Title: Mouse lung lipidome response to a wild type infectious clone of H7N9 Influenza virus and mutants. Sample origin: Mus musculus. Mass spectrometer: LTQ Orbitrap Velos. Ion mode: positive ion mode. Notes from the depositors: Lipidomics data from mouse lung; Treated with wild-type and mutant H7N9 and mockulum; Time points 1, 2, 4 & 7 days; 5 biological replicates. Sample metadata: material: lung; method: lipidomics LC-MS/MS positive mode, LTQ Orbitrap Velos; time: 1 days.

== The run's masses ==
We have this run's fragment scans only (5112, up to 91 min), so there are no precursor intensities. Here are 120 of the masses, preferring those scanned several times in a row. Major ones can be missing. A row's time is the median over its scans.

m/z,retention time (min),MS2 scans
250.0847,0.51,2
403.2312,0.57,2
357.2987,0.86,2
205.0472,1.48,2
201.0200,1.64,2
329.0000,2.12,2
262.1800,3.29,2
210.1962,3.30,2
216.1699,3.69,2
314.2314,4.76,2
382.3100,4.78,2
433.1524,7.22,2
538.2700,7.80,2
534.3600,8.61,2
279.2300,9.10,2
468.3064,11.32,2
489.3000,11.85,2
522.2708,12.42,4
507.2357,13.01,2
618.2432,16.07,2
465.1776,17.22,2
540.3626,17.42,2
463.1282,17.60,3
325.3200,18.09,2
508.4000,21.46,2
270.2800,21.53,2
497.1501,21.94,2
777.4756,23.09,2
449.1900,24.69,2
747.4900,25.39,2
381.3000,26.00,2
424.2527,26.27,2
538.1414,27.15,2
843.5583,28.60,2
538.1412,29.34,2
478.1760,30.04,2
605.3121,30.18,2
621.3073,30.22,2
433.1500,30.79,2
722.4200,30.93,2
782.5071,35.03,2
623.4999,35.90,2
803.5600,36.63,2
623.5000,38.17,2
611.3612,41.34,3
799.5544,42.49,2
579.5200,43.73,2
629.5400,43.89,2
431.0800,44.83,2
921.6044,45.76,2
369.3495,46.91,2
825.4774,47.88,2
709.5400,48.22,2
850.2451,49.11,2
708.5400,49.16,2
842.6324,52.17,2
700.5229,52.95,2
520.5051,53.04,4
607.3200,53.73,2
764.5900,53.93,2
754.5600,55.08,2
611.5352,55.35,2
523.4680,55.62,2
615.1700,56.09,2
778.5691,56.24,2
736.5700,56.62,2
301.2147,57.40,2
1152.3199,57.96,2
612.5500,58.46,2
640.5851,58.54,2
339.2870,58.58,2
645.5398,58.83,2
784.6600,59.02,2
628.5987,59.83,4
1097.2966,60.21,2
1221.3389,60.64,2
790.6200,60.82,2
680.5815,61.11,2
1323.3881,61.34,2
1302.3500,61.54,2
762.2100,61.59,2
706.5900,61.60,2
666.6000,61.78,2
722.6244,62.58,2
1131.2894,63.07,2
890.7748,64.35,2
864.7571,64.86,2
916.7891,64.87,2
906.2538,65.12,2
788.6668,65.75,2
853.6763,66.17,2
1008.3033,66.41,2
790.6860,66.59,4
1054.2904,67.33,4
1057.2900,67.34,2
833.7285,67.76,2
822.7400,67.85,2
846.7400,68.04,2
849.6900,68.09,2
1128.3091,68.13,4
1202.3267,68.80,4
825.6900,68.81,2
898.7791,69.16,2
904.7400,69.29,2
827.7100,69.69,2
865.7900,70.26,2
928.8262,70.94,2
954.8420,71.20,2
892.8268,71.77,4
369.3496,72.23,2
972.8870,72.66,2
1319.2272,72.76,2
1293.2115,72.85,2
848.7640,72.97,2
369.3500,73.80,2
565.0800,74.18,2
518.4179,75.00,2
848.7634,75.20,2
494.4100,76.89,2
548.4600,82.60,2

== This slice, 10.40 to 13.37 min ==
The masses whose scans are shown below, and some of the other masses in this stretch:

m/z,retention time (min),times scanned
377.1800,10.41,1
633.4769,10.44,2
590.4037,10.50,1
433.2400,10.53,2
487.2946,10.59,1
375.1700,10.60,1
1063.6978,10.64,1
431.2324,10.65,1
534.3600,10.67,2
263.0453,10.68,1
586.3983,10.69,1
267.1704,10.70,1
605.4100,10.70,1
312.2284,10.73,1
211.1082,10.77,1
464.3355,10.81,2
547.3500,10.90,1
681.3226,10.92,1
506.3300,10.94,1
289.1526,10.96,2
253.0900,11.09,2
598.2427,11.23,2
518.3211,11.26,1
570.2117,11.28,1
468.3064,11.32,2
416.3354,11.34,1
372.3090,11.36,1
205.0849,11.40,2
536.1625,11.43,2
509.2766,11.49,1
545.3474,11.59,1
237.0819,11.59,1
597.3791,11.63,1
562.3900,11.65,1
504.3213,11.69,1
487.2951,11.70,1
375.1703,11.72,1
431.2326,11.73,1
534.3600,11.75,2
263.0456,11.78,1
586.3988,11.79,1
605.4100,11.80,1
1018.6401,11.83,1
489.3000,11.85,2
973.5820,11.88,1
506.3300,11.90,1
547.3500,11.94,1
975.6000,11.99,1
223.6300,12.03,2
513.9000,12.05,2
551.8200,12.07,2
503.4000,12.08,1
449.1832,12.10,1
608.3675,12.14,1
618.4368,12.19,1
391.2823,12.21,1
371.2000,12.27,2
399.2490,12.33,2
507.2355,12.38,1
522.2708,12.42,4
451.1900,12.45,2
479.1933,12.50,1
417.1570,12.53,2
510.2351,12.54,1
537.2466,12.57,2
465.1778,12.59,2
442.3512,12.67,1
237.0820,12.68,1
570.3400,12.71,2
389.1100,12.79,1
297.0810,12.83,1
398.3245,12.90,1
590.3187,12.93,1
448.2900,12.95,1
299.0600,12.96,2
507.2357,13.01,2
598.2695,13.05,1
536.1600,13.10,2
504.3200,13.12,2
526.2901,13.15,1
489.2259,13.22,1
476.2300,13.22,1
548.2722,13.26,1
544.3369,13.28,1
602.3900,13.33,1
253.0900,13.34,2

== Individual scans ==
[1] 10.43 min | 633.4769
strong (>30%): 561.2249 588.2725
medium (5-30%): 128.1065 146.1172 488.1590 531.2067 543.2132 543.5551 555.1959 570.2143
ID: Low-mass fragments fit 146.1172 C7H16NO2+, 128.1065 C7H14NO+.

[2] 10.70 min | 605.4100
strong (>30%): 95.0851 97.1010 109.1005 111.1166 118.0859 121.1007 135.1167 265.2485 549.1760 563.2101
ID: Tentative formulas, best first: C32H58N2NaO7+, score 0.10. Low-mass fragments fit 135.1167 C10H15+, 121.1007 C9H13+, 118.0859 C5H12NO2+, 111.1166 C8H15+, 109.1005 C8H13+, 97.1010 C7H13+, 95.0851 C7H11+.

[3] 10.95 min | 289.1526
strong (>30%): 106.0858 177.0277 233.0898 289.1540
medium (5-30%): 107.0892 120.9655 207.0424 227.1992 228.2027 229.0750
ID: Ion C12H27NaO4P+, likely [M+Na]+ of C12H27O4P; structure open. Estimated probability 0.87. Likely class: Organic phosphoric acids and derivatives.
Assigned peaks:
177.0277 = C4H11NaO4P+
233.0898 = C8H19NaO4P+ loss of C4H8
289.1540 = precursor
Ranked candidates for C12H27O4P [M+Na]+:
Triisobutyl phosphate, CC(C)COP(=O)(OCC(C)C)OCC(C)C: 26%
Tributyl phosphate, CCCCOP(=O)(OCCCC)OCCCC: 25%
something else: 49%

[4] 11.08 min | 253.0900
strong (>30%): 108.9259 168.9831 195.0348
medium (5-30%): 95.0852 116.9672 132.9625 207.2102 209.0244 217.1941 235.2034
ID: Low-mass fragments fit 95.0852 C7H11+.

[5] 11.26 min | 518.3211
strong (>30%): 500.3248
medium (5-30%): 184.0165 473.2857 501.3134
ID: Composition C26H49NO7P+; not identified further. This scan alone may not settle the call. Much of the strong signal is not assigned to this ion.

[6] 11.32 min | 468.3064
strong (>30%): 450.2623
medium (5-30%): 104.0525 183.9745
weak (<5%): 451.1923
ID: Composition C22H47NO7P+; not identified further. This scan alone may not settle the call. Much of the strong signal is not assigned to this ion.

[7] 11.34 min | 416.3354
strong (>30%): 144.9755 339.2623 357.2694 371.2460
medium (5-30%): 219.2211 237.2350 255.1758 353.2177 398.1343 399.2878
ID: Best ion formula, uncertain: C23H46NO5+. This scan alone may not settle the call. Much of the strong signal is not assigned to this ion.

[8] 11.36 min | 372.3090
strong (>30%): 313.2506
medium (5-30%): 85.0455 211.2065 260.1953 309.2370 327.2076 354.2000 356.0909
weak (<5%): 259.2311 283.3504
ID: Best ion formula, uncertain: C21H42NO4+. This scan alone may not settle the call. Much of the strong signal is not assigned to this ion.

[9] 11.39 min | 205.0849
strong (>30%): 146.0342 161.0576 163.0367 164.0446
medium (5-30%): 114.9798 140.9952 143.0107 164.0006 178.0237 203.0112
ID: Best ion formula, uncertain: C12H13O3+. The call may need more than this one scan.

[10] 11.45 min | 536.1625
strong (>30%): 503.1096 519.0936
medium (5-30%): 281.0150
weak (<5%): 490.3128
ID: Reads as siloxane background ion. This scan alone may not settle the call. Estimated probability 0.93.

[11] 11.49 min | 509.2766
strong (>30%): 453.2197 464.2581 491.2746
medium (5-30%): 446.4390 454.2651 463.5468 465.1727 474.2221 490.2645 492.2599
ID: Composition C29H43NaO4P+; not identified further. Another ion of the same compound would help confirm this.

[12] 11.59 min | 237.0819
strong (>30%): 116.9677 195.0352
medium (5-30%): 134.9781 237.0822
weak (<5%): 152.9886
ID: Reads as inorganic or metal-containing ion. Estimated probability 0.93.

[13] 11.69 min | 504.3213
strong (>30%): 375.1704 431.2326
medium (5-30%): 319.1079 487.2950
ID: Best ion formula, uncertain: C29H47NO4P+. Estimated probability 0.59.
Assigned peaks:
319.1079 = C17H20O4P+
375.1704 = C21H28O4P+
431.2326 = C25H36O4P+ loss of C4H11N
487.2950 = C29H44O4P+ loss of NH3
Ranked candidates for C29H43O4P [M+NH4]+:
CC(C)(C)c1cc2c(c(C(C)(C)C)c1)OP(=O)(O)Oc1c(cc(C(C)(C)C)cc1C(C)(C)C)C2: 39%
something else: 61%

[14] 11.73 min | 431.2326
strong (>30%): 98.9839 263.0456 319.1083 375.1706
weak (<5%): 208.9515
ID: Tentative formulas, best first: C25H36O4P+, score 0.23. Neutral losses: C4H8 to 375.1706.

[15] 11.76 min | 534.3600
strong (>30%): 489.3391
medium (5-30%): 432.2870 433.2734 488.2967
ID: Tentative formulas, best first: C27H52NO9+, score 0.44. Neutral losses: CH3NO to 489.3391.

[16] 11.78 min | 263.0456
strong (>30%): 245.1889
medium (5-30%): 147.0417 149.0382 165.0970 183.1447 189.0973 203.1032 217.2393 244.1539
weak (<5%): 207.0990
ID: Best ion formula, uncertain: C13H12O4P+. This scan alone may not settle the call. Much of the strong signal is not assigned to this ion.

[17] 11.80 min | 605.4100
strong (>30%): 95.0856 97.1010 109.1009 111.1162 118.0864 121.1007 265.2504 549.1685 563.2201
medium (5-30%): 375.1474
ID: Low-mass fragments fit 121.1007 C9H13+, 118.0864 C5H12NO2+, 111.1162 C8H15+, 109.1009 C8H13+, 97.1010 C7H13+, 95.0856 C7H11+.

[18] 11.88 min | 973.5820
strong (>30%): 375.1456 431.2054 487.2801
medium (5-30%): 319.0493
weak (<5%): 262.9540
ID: Best ion formula, uncertain: C58H87O8P2+. This scan alone may not settle the call.

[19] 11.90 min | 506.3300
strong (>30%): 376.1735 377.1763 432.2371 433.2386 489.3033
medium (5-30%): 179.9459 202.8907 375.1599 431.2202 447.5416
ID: Neutral losses: NH3 to 489.3033.

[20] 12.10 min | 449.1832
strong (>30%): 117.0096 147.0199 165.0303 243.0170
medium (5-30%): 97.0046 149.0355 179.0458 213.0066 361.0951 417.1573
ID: Best ion formula, uncertain: C20H35O7P2+. Estimated probability 0.58.
Assigned peaks:
97.0046 = CH6O3P+
147.0199 = C5H8O3P+
149.0355 = C5H10O3P+
165.0303 = C5H10O4P+
179.0458 = C6H12O4P+
213.0066 = C5H11O5P2+
243.0170 = C6H13O6P2+
361.0951 = C15H23O6P2+ loss of C5H12O
417.1573 = C19H31O6P2+ loss of CH4O

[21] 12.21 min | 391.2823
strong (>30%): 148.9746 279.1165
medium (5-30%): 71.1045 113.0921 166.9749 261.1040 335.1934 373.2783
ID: Best ion formula, uncertain: C24H39O4+. Much of the strong signal is not assigned to this ion.

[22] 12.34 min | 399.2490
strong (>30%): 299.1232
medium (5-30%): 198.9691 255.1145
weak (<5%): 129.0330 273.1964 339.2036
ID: Likely Tri(butoxyethyl)phosphate, CCCCOCCOP(=O)(OCCOCCCC)OCCOCCCC (C18H39O7P, [M+H]+). Estimated probability 0.85. Likely class: Organic phosphoric acids and derivatives. This scan alone may not settle the call.
Assigned peaks:
299.1232 = C11H24O7P+
Ranked candidates for C18H39O7P [M+H]+:
Tri(butoxyethyl)phosphate, CCCCOCCOP(=O)(OCCOCCCC)OCCOCCCC: 85%
something else: 15%

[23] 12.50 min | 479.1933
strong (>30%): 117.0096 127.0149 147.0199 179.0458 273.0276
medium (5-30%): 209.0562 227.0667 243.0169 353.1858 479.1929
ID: Ion C21H37O8P2+, likely [M+H]+ of C21H36O8P2; structure open. Estimated probability 0.81.
Assigned peaks:
127.0149 = C2H8O4P+
147.0199 = C5H8O3P+
179.0458 = C6H12O4P+
209.0562 = C7H14O5P+
243.0169 = C6H13O6P2+
273.0276 = C7H15O7P2+
353.1858 = C19H30O4P+
479.1929 = precursor
Ranked candidates for C21H36O8P2 [M+H]+:
COP(=O)(OC)OCC1(CO)COP(Oc2ccc(C(C)(C)C)cc2C(C)(C)C)OC1 (in silico): 13%
something else: 87%

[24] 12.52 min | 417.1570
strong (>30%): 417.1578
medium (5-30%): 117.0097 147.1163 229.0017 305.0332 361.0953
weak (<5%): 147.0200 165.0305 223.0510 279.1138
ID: Ion C19H31O6P2+, likely [M+H]+ of C19H30O6P2; structure open. Estimated probability 0.81.
Assigned peaks:
147.0200 = C5H8O3P+
147.1163 = C11H15+
223.0510 = C11H12O3P+
229.0017 = C5H11O6P2+
279.1138 = C15H20O3P+
305.0332 = C11H15O6P2+
361.0953 = C15H23O6P2+ loss of C4H8
417.1578 = precursor
Ranked candidates for C19H30O6P2 [M+H]+:
CC(C)(C)c1ccc(OP2OCC3(COP(O)OC3)CO2)c(C(C)(C)C)c1: 57%
something else: 43%

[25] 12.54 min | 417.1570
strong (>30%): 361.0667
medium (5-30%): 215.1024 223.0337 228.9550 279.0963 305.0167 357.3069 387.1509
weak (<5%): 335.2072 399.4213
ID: Best ion formula, uncertain: C19H31O6P2+. This scan alone may not settle the call. Much of the strong signal is not assigned to this ion.

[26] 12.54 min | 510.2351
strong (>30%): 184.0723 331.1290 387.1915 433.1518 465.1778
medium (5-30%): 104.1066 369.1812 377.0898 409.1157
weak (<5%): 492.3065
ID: Neutral losses: C2H7N to 465.1778. Low-mass fragments fit 104.1066 C5H14NO+.

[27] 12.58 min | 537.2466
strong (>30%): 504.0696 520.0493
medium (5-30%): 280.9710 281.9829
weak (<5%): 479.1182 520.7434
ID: Reads as siloxane background ion. This scan alone may not settle the call. Estimated probability 0.93.

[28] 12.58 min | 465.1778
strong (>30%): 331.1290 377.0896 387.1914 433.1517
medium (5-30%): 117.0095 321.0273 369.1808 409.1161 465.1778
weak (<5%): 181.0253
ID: Neutral losses: CH4O to 433.1517, C4H8 to 409.1161.

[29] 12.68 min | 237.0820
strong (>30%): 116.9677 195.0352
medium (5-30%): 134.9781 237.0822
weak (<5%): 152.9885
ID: Reads as inorganic or metal-containing ion. Estimated probability 0.93.

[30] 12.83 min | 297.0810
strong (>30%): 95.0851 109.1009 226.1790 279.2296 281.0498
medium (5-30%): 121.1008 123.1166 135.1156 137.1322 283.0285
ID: Reads as siloxane background ion. Estimated probability 0.95.

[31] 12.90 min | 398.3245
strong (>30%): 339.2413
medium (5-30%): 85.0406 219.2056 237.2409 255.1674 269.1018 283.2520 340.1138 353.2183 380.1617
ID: Composition C23H44NO4+; not identified further. This scan alone may not settle the call.

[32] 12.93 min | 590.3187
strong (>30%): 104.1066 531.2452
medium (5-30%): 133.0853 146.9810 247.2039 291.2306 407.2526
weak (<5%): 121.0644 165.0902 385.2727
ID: Likely the lipid LPC 22:6 (C30H50NO7P, [M+Na]+). Estimated probability 0.78.
Assigned peaks:
104.1066 = C5H14NO+
146.9810 = C2H5NaO4P+
247.2039 = C17H27O+
291.2306 = C19H31O2+
531.2452 = C27H41NaO7P+ loss of C3H9N

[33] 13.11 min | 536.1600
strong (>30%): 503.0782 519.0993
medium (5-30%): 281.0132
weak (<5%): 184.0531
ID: Reads as siloxane background ion. This scan alone may not settle the call. Estimated probability 0.93.

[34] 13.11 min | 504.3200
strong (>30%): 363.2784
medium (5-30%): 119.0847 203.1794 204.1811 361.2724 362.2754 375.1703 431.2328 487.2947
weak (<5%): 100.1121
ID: Best ion formula, uncertain: C29H47NO4P+. Estimated probability 0.67.
Assigned peaks:
119.0847 = C9H11+
203.1794 = C15H23+
375.1703 = C21H28O4P+
431.2328 = C25H36O4P+ loss of C4H11N
487.2947 = C29H44O4P+ loss of NH3
Ranked candidates for C29H43O4P [M+NH4]+:
CC(C)(C)c1cc2c(c(C(C)(C)C)c1)OP(=O)(O)Oc1c(cc(C(C)(C)C)cc1C(C)(C)C)C2: 29%
COP1(=O)Oc2c(cc(C(C)(C)C)cc2C(C)(C)C)-c2cc(C(C)(C)C)cc(C(C)(C)C)c2O1: 4%
something else: 67%

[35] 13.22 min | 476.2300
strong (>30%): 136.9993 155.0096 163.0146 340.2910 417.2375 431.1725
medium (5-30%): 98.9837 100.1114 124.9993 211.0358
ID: Neutral losses: C2H7N to 431.1725. Low-mass fragments fit 100.1114 C6H14N+.

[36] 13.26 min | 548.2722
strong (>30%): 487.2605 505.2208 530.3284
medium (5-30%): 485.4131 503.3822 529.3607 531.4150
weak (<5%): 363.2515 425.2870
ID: Best ion formula, uncertain: C27H44NNaO7P+. This scan alone may not settle the call.

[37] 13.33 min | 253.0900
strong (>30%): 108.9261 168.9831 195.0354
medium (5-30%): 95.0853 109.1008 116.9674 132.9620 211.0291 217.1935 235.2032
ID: Low-mass fragments fit 109.1008 C8H13+, 95.0853 C7H11+.

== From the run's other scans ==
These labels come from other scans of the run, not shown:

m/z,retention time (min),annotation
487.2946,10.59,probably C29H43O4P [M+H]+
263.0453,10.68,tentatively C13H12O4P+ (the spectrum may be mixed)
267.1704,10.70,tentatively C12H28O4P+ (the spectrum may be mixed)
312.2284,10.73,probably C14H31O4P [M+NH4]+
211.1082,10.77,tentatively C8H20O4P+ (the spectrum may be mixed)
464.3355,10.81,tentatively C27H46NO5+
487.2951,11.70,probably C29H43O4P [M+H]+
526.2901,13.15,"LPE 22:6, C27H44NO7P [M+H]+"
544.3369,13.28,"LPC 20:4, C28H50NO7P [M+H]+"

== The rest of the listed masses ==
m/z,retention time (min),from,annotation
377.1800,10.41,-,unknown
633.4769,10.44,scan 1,unknown
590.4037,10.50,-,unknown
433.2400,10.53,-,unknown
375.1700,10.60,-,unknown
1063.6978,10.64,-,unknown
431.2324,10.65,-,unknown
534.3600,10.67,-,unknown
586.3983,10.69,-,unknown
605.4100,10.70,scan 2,unknown
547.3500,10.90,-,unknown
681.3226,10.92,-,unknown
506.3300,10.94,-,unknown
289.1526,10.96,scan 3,probably C12H27O4P [M+Na]+
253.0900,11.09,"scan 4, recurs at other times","unknown (perhaps background, or a peak's tail)"
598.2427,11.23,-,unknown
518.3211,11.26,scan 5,probably C26H49NO7P+ (the spectrum may be mixed)
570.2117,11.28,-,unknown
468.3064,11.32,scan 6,probably C22H47NO7P+ (the spectrum may be mixed)
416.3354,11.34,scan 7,tentatively C23H46NO5+ (the spectrum may be mixed)
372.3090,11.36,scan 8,tentatively C21H42NO4+ (the spectrum may be mixed)
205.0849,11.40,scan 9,tentatively C12H13O3+
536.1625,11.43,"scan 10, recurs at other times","probably a siloxane background ion (perhaps background, or a peak's tail)"
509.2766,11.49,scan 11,probably C29H43NaO4P+
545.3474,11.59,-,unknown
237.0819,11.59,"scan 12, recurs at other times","probably an inorganic or metal-containing ion (perhaps background, or a peak's tail)"
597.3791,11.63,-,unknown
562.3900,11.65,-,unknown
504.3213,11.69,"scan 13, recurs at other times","tentatively C29H47NO4P+ (perhaps background, or a peak's tail)"
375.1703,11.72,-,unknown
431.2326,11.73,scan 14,unknown
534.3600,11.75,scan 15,unknown
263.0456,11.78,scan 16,tentatively C13H12O4P+ (the spectrum may be mixed)
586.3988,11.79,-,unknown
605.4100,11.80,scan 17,unknown
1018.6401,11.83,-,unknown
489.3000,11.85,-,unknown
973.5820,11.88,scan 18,tentatively C58H87O8P2+
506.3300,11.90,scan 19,unknown
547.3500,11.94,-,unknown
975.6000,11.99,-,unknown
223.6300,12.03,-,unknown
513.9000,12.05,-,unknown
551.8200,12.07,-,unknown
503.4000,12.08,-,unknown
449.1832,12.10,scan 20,tentatively C20H35O7P2+
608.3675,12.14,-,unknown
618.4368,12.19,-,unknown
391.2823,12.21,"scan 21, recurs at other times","tentatively C24H39O4+ (the spectrum may be mixed) (perhaps background, or a peak's tail)"
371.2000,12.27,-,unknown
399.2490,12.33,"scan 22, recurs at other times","likely Tri(butoxyethyl)phosphate, C18H39O7P [M+H]+, usually a lab contaminant (perhaps background, or a peak's tail)"
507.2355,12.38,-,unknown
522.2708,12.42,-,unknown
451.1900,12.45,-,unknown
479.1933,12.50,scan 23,probably C21H36O8P2 [M+H]+
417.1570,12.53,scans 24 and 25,probably C19H30O6P2 [M+H]+
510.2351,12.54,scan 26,unknown
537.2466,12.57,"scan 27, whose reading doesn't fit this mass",unknown
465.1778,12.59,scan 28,unknown
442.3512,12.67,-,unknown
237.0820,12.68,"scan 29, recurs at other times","probably an inorganic or metal-containing ion (perhaps background, or a peak's tail)"
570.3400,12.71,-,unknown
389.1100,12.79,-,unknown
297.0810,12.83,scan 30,probably a siloxane background ion
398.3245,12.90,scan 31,probably C23H44NO4+
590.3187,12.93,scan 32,"likely LPC 22:6, C30H50NO7P [M+Na]+"
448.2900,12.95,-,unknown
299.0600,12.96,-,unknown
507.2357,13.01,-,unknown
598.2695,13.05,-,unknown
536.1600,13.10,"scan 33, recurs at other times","probably a siloxane background ion (perhaps background, or a peak's tail)"
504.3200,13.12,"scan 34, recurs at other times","tentatively C29H47NO4P+ (perhaps background, or a peak's tail)"
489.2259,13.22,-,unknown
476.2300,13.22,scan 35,unknown
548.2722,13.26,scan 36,tentatively C27H44NNaO7P+
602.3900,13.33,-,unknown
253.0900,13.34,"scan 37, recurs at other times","unknown (perhaps background, or a peak's tail)"